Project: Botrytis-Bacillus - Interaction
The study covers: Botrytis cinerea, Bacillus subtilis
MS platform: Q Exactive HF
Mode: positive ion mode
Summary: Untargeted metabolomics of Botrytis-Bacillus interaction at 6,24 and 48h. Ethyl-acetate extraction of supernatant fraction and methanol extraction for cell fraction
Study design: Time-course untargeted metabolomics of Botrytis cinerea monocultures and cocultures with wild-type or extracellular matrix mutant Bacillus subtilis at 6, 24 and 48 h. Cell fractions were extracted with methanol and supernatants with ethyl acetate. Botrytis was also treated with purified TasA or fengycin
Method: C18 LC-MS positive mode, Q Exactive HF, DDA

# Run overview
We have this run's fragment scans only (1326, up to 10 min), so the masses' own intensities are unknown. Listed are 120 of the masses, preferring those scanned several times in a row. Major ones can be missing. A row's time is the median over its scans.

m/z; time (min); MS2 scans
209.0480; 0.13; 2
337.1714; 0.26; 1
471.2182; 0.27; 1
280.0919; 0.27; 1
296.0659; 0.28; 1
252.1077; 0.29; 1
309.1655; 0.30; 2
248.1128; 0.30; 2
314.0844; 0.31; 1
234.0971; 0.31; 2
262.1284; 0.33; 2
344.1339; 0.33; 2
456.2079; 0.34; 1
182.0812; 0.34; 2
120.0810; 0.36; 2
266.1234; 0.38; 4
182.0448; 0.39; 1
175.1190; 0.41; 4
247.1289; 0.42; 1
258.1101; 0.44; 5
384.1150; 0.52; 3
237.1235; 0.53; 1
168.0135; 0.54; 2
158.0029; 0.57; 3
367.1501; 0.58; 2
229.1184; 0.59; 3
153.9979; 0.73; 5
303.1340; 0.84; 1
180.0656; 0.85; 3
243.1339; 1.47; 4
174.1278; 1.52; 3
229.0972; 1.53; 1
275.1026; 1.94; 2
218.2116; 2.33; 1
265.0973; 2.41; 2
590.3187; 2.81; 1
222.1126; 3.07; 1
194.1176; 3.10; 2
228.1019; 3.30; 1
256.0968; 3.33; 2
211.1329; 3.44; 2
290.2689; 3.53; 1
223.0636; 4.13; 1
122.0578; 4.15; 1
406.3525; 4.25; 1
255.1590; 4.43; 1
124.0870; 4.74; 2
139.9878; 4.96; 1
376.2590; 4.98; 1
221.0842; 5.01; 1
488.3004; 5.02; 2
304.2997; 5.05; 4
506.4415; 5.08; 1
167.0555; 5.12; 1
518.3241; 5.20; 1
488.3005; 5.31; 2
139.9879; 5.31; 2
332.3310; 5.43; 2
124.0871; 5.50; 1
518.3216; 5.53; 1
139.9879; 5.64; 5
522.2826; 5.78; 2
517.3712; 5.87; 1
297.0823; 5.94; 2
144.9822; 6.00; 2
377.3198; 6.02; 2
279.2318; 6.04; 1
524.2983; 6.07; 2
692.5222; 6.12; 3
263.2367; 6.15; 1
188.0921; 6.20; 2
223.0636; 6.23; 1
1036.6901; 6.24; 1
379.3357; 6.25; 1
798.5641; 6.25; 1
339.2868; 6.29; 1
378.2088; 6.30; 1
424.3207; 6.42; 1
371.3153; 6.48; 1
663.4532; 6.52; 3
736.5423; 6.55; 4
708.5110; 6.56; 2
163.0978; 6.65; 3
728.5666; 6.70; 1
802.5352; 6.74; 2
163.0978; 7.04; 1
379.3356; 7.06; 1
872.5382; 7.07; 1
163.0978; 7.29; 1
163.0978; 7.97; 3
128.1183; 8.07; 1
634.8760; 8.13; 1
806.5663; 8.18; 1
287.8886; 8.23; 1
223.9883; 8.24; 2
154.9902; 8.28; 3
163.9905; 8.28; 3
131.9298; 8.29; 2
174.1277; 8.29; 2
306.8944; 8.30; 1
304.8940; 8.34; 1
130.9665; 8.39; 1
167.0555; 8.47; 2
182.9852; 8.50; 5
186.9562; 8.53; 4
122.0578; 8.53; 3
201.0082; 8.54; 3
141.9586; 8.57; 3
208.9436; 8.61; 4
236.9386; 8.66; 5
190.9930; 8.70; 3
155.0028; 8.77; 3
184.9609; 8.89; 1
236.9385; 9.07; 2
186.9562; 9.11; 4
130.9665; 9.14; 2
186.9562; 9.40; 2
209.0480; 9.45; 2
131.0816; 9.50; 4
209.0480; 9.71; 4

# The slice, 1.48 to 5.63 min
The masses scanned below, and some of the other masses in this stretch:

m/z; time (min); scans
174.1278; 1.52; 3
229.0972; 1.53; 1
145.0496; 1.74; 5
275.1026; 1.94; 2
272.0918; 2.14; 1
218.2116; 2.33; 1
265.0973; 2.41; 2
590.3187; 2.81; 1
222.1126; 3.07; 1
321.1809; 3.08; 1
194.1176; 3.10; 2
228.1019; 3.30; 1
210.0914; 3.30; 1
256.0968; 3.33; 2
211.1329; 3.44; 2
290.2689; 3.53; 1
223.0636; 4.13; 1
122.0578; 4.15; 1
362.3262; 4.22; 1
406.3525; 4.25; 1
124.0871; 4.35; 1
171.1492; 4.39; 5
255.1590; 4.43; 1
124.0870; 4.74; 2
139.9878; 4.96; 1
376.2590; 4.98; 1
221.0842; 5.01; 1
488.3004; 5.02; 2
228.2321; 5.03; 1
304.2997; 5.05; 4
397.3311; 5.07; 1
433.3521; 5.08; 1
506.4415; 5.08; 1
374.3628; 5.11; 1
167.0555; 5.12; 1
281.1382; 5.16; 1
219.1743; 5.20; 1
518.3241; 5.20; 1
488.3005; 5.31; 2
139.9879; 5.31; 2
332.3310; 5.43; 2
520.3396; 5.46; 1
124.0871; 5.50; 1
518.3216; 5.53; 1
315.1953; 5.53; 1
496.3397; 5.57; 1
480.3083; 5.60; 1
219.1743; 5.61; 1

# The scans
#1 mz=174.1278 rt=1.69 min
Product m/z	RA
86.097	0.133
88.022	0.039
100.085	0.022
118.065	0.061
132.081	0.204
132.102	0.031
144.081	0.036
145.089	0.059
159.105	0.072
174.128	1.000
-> Composition C12H16N+; not identified further. (p = 1.00).
Assigned peaks:
- m/z 86.097 C5H12N+
- m/z 118.065 C8H8N+
- m/z 132.081 C9H10N+
- m/z 144.081 C10H10N+
- m/z 145.089 C10H11N+•
- m/z 159.105 C11H13N+•
- m/z 174.128 precursor
Candidates for C12H15N [M+H]+, with the chance of each:
- 2,2,4-Trimethyl-1,2-dihydroquinoline, CC1=CC(C)(C)Nc2ccccc21: 0.35
- something else: 0.65

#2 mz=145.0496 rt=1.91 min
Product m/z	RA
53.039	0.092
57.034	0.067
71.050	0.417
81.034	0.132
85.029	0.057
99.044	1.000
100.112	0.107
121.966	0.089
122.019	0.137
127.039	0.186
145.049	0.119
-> Composition C6H9O4+; not identified further. May be an in-source fragment. (p = 1.00).
Assigned peaks:
- m/z 53.039 C4H5+
- m/z 57.034 C3H5O+
- m/z 71.050 C4H7O+
- m/z 81.034 C5H5O+
- m/z 85.029 C4H5O2+
- m/z 99.044 C5H7O2+
- m/z 127.039 C6H7O3+
- m/z 145.049 precursor

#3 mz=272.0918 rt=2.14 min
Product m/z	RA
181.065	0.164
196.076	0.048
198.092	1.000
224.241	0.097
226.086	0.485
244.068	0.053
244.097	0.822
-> Composition C15H14NO4+; not identified further. (p = 0.99). Likely class: Carboxylic acids and derivatives.
Assigned peaks:
- m/z 181.065 C13H9O+
- m/z 196.076 C13H10NO+
- m/z 198.092 C13H12NO+
- m/z 226.086 C14H12NO2+
- m/z 244.097 C14H14NO3+
Candidates for C15H13NO4 [M+H]+, with the chance of each:
- O=Cc1ccc2n1C(Cc1ccc(O)cc1)C(=O)OC2: 0.10
- something else: 0.90

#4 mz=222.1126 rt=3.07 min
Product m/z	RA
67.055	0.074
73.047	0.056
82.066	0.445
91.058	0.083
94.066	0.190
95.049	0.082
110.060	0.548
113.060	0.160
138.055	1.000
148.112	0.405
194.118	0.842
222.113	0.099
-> Likely formula C12H15NO3 ([M+H]+, ion C12H16NO3+). (p = 0.80).
Assigned peaks:
- m/z 67.055 C5H7+
- m/z 82.066 C5H8N+
- m/z 94.066 C6H8N+
- m/z 95.049 C6H7O+
- m/z 110.060 C6H8NO+
- m/z 113.060 C6H9O2+
- m/z 138.055 C7H8NO2+
- m/z 148.112 C10H14N+
- m/z 194.118 C11H16NO2+
- m/z 222.113 precursor
Candidates for C12H15NO3 [M+H]+, with the chance of each:
- CCC(C)C1C(=O)OCc2ccc(C=O)n21: 0.31
- Cc1ccc(C=O)n1C1C(=O)OC(C)C1C (in silico): 0.03
- something else: 0.66

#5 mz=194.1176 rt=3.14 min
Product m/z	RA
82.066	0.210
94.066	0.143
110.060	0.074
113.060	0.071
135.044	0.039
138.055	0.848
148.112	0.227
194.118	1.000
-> Likely formula C11H15NO2 ([M+H]+, ion C11H16NO2+). (p = 0.96).
Assigned peaks:
- m/z 82.066 C5H8N+
- m/z 94.066 C6H8N+
- m/z 110.060 C6H8NO+
- m/z 113.060 C6H9O2+
- m/z 135.044 C8H7O2+
- m/z 138.055 C7H8NO2+
- m/z 148.112 C10H14N+
- m/z 194.118 precursor

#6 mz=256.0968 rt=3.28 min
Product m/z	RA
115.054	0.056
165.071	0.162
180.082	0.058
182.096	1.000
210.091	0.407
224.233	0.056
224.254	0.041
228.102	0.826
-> Likely formula C15H13NO3 ([M+H]+, ion C15H14NO3+). (p = 0.80).
Assigned peaks:
- m/z 115.054 C9H7+
- m/z 165.071 C13H9+
- m/z 182.096 C13H12N+
- m/z 210.091 C14H12NO+
- m/z 228.102 C14H14NO2+
Candidates for C15H13NO3 [M+H]+, with the chance of each:
- O=Cc1ccc2n1C(Cc1ccccc1)C(=O)OC2: 0.31
- something else: 0.69

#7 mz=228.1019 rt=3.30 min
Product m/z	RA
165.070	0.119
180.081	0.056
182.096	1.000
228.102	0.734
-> Composition C14H14NO2+; not identified further. (p = 1.00).
Assigned peaks:
- m/z 165.070 C13H9+
- m/z 180.081 C13H10N+
- m/z 182.096 C13H12N+
- m/z 228.102 precursor

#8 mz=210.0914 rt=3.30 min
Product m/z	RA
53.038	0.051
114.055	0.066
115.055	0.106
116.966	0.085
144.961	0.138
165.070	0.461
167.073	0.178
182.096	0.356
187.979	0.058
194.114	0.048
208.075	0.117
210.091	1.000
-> Composition C14H12NO+; not identified further. (p = 1.00).
Assigned peaks:
- m/z 53.038 C4H5+
- m/z 115.055 C9H7+
- m/z 165.070 C13H9+
- m/z 167.073 C12H9N+•
- m/z 182.096 C13H12N+
- m/z 210.091 precursor

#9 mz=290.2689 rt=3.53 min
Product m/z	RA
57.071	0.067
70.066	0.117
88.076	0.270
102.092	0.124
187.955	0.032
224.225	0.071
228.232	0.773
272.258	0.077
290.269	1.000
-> Likely formula C16H35NO3 ([M+H]+, ion C16H36NO3+). (p = 0.78).
Assigned peaks:
- m/z 57.071 C4H9+
- m/z 70.066 C4H8N+
- m/z 88.076 C4H10NO+
- m/z 102.092 C5H12NO+
- m/z 228.232 C14H30NO+
- m/z 272.258 C16H34NO2+
- m/z 290.269 precursor
Candidates for C16H35NO3 [M+H]+, with the chance of each:
- N,N-bis(2-hydroxyethyl)dodecan-1-amine oxide, CCCCCCCCCCCC[N+]([O-])(CCO)CCO: 0.23
- 2-[decyl-[2-(2-hydroxyethoxy)ethyl]amino]ethanol, CCCCCCCCCCN(CCO)CCOCCO: 0.21
- 1-[bis(2-hydroxyethyl)amino]dodecan-2-ol, CCCCCCCCCCC(O)CN(CCO)CCO: 0.05
- something else: 0.51

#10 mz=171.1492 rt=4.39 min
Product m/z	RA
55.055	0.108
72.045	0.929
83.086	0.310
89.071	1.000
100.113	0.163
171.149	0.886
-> Likely formula C9H18N2O ([M+H]+, ion C9H19N2O+). (p = 0.90).
Assigned peaks:
- m/z 55.055 C4H7+
- m/z 72.045 C3H6NO+
- m/z 83.086 C6H11+
- m/z 89.071 C3H9N2O+
- m/z 100.113 C6H14N+
- m/z 171.149 precursor
Candidates for C9H18N2O [M+H]+, with the chance of each:
- 3-Cyclohexyl-1,1-dimethylurea, CN(C)C(=O)NC1CCCCC1: 0.28
- something else: 0.72

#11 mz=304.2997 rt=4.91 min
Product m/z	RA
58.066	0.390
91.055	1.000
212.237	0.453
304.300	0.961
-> Benzododecinium, CCCCCCCCCCCC[N+](C)(C)Cc1ccccc1 or a close isomer (C21H38N, [M]+). (p = 0.97). Likely class: Benzene and substituted derivatives.
Assigned peaks:
- m/z 58.066 C3H8N+
- m/z 91.055 C7H7+
- m/z 212.237 C14H30N+
- m/z 304.300 precursor

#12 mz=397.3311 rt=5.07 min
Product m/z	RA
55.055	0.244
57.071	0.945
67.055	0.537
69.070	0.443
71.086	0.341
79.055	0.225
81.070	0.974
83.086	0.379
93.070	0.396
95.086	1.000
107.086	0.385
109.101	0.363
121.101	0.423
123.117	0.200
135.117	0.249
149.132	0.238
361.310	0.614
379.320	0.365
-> Composition C24H45O4+; not identified further. (p = 0.97).
Assigned peaks:
- m/z 55.055 C4H7+
- m/z 57.071 C4H9+
- m/z 67.055 C5H7+
- m/z 69.070 C5H9+
- m/z 71.086 C5H11+
- m/z 79.055 C6H7+
- m/z 81.070 C6H9+
- m/z 83.086 C6H11+
- m/z 93.070 C7H9+
- m/z 95.086 C7H11+
- m/z 107.086 C8H11+
- m/z 109.101 C8H13+
- m/z 121.101 C9H13+
- m/z 123.117 C9H15+
- m/z 135.117 C10H15+
- m/z 149.132 C11H17+

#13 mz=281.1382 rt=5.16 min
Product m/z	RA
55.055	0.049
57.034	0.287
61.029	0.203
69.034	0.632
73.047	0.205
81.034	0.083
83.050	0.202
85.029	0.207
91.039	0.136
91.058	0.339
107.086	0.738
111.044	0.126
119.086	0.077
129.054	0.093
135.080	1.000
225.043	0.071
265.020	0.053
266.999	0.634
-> Composition C15H21O5+; not identified further. (p = 0.99).
Assigned peaks:
- m/z 55.055 C4H7+
- m/z 57.034 C3H5O+
- m/z 61.029 C2H5O2+
- m/z 69.034 C4H5O+
- m/z 81.034 C5H5O+
- m/z 83.050 C5H7O+
- m/z 85.029 C4H5O2+
- m/z 91.039 C3H7O3+
- m/z 107.086 C8H11+
- m/z 111.044 C6H7O2+
- m/z 119.086 C9H11+
- m/z 129.054 C6H9O3+
- m/z 135.080 C9H11O+
Candidates, with the chance of each:
- Cc1ccc(C2OC(CO)C(O)C(C(O)CO)O2)cc1C as [M+H-H2O]+: 0.08
- Cc1ccc(C2OCC3OCC(O)C(O)C3O2)cc1C as [M+H]+ (in silico): 0.04
- something else: 0.88

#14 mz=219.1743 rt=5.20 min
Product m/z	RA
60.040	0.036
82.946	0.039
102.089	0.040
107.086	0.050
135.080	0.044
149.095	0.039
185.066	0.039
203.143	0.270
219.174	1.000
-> Composition C15H23O+; not identified further. (p = 0.98).
Assigned peaks:
- m/z 107.086 C8H11+
- m/z 135.080 C9H11O+
- m/z 203.143 C14H19O+
- m/z 219.174 precursor
Candidates for C15H22O [M+H]+, with the chance of each:
- Mustakone, CC1=CC(=O)C2C3C(C(C)C)CCC2(C)C13: 0.16
- Vulgarone, CC1=CC(=O)C2C3C1C2(C)CCCC3(C)C: 0.04
- something else: 0.80

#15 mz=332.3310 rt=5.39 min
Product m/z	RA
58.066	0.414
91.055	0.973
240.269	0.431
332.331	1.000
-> Benzyl-dimethyl-tetradecylammonium, CCCCCCCCCCCCCC[N+](C)(C)Cc1ccccc1 or a close isomer (C23H42N, [M]+). (p = 0.97). Likely class: Benzene and substituted derivatives.
Assigned peaks:
- m/z 58.066 C3H8N+
- m/z 91.055 C7H7+
- m/z 240.269 C16H34N+
- m/z 332.331 precursor

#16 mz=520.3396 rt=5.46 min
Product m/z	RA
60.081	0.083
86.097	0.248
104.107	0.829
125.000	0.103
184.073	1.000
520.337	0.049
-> Lipid: LPC 18:2 (C26H50NO7P, [M+H]+).
Assigned peaks:
- m/z 60.081 C3H10N+
- m/z 86.097 C5H12N+
- m/z 104.107 C5H14NO+
- m/z 125.000 C2H6O4P+
- m/z 184.073 C5H15NO4P+
- m/z 520.337 precursor

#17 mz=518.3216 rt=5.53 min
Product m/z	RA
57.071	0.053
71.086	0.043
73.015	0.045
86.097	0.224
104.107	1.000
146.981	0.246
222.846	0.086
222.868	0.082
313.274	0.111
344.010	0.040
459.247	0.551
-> [M+Na]+ of LPC 16:0, C24H50NO7P; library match, given at the level the spectrum supports. (lysophosphatidylcholine).
Assigned peaks:
- m/z 57.071 C4H9+
- m/z 71.086 C5H11+
- m/z 86.097 C5H12N+
- m/z 104.107 C5H14NO+
- m/z 146.981 C2H5NaO4P+
- m/z 313.274 C19H37O3+

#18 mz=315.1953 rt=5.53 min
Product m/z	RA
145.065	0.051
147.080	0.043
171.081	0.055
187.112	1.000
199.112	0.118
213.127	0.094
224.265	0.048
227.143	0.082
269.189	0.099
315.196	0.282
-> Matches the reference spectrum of 1,4a-dimethyl-9-oxo-7-propan-2-yl-3,4,10,10a-tetrahydro-2H-phenanthrene-1-carboxylic acid. Formula C20H26O3, ion [M+H]+, structure OC(=O)C1(C)CCCC2(C)c3ccc(C(C)C)cc3C(=O)CC12. (Prenol lipids).
Assigned peaks:
- m/z 145.065 C10H9O+
- m/z 147.080 C10H11O+
- m/z 171.081 C12H11O+
- m/z 187.112 C13H15O+
- m/z 199.112 C14H15O+
- m/z 213.127 C15H17O+
- m/z 227.143 C16H19O+
- m/z 315.196 precursor

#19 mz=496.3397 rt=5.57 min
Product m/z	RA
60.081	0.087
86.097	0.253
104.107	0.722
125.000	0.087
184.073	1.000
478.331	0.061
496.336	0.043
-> Appears at about the same time as scan 17, and the two masses fit one molecule, C24H50NO7P, as [M+Na]+ there and [M+H]+ here. Fragments are those of a lysophosphatidylcholine. Mass fits LPC 16:0, C24H50NO7P, as [M+H]+.
Assigned peaks:
- m/z 60.081 C3H10N+
- m/z 86.097 C5H12N+
- m/z 104.107 C5H14NO+
- m/z 125.000 C2H6O4P+
- m/z 184.073 C5H15NO4P+
- m/z 478.331 C24H49NO6P+
- m/z 496.336 precursor

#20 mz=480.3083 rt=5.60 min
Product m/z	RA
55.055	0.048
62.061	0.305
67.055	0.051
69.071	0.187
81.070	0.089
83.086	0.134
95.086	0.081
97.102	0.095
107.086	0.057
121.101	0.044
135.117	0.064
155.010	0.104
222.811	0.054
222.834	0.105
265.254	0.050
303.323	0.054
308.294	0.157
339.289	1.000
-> [M+H]+ of LPE 18:1, C23H46NO7P (rule-based lipid annotation).
Assigned peaks:
- m/z 55.055 C4H7+
- m/z 62.061 C2H8NO+
- m/z 67.055 C5H7+
- m/z 69.071 C5H9+
- m/z 81.070 C6H9+
- m/z 83.086 C6H11+
- m/z 95.086 C7H11+
- m/z 97.102 C7H13+
- m/z 107.086 C8H11+
- m/z 121.101 C9H13+
- m/z 135.117 C10H15+
- m/z 155.010 C3H8O5P+
- m/z 265.254 C18H33O+

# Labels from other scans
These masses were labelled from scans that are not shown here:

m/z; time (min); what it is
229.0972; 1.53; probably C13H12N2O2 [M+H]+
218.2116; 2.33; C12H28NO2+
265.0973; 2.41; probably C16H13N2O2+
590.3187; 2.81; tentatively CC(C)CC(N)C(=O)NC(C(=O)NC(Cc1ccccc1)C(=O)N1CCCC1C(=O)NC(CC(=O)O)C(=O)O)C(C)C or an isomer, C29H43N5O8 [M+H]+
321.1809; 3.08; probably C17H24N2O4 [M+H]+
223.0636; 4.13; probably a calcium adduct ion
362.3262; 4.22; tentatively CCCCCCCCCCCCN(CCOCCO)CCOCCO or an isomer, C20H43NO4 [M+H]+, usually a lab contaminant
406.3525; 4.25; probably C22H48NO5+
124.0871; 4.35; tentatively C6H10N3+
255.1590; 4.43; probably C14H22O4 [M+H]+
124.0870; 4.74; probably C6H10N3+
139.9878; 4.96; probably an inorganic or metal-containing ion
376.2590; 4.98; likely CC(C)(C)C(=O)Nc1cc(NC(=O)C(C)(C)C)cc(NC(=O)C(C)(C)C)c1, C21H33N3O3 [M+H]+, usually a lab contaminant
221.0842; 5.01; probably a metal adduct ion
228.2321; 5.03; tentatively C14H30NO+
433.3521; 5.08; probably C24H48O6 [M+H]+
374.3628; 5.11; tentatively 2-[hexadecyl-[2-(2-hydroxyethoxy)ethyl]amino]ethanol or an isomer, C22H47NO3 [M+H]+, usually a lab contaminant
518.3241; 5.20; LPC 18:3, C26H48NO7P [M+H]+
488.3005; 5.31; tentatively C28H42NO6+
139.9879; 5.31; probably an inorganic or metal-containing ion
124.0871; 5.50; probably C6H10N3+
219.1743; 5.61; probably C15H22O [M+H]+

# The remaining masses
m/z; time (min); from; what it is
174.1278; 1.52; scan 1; C12H16N+
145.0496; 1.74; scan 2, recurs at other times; C6H9O4+ (perhaps background, or a peak's tail)
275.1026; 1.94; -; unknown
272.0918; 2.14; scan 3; C15H14NO4+
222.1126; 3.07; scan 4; probably C12H15NO3 [M+H]+
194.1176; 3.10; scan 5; probably C11H15NO2 [M+H]+
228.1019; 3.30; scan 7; C14H14NO2+
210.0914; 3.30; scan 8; C14H12NO+
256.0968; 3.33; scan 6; probably C15H13NO3 [M+H]+
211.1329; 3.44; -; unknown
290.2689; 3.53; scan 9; probably C16H35NO3 [M+H]+
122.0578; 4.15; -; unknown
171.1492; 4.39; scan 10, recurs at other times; probably C9H18N2O [M+H]+ (perhaps background, or a peak's tail)
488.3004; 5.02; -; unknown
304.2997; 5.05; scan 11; Benzododecinium or an isomer, C21H38N [M]+, usually a lab contaminant
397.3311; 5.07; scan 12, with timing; probably [M+H-2H2O]+ of the molecule that gives 433.3521 (C24H48O6)
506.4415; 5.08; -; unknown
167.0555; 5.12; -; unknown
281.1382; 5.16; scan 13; C15H21O5+
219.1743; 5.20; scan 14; C15H23O+
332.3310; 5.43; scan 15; Benzyl-dimethyl-tetradecylammonium or an isomer, C23H42N [M]+, usually a lab contaminant
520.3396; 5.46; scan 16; LPC 18:2, C26H50NO7P [M+H]+
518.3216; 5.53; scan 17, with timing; probably [M+Na]+ of the molecule that gives 496.3397 (LPC 16:0)
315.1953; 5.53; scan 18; putatively 1,4a-dimethyl-9-oxo-7-propan-2-yl-3,4,10,10a-tetrahydro-2H-phenanthrene-1-carboxylic acid, C20H26O3 [M+H]+
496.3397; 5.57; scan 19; LPC 16:0, C24H50NO7P [M+H]+
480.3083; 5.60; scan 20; LPE 18:1, C23H46NO7P [M+H]+

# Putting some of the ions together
- At 5.08 min, 2 masses probably come from one molecule, C24H48O6: 433.3521 [M+H]+ and 397.3311 [M+H-2H2O]+.
- At 5.57 min, 2 masses probably come from one molecule, LPC 16:0 (C24H50NO7P): 496.3397 [M+H]+ and 518.3216 [M+Na]+.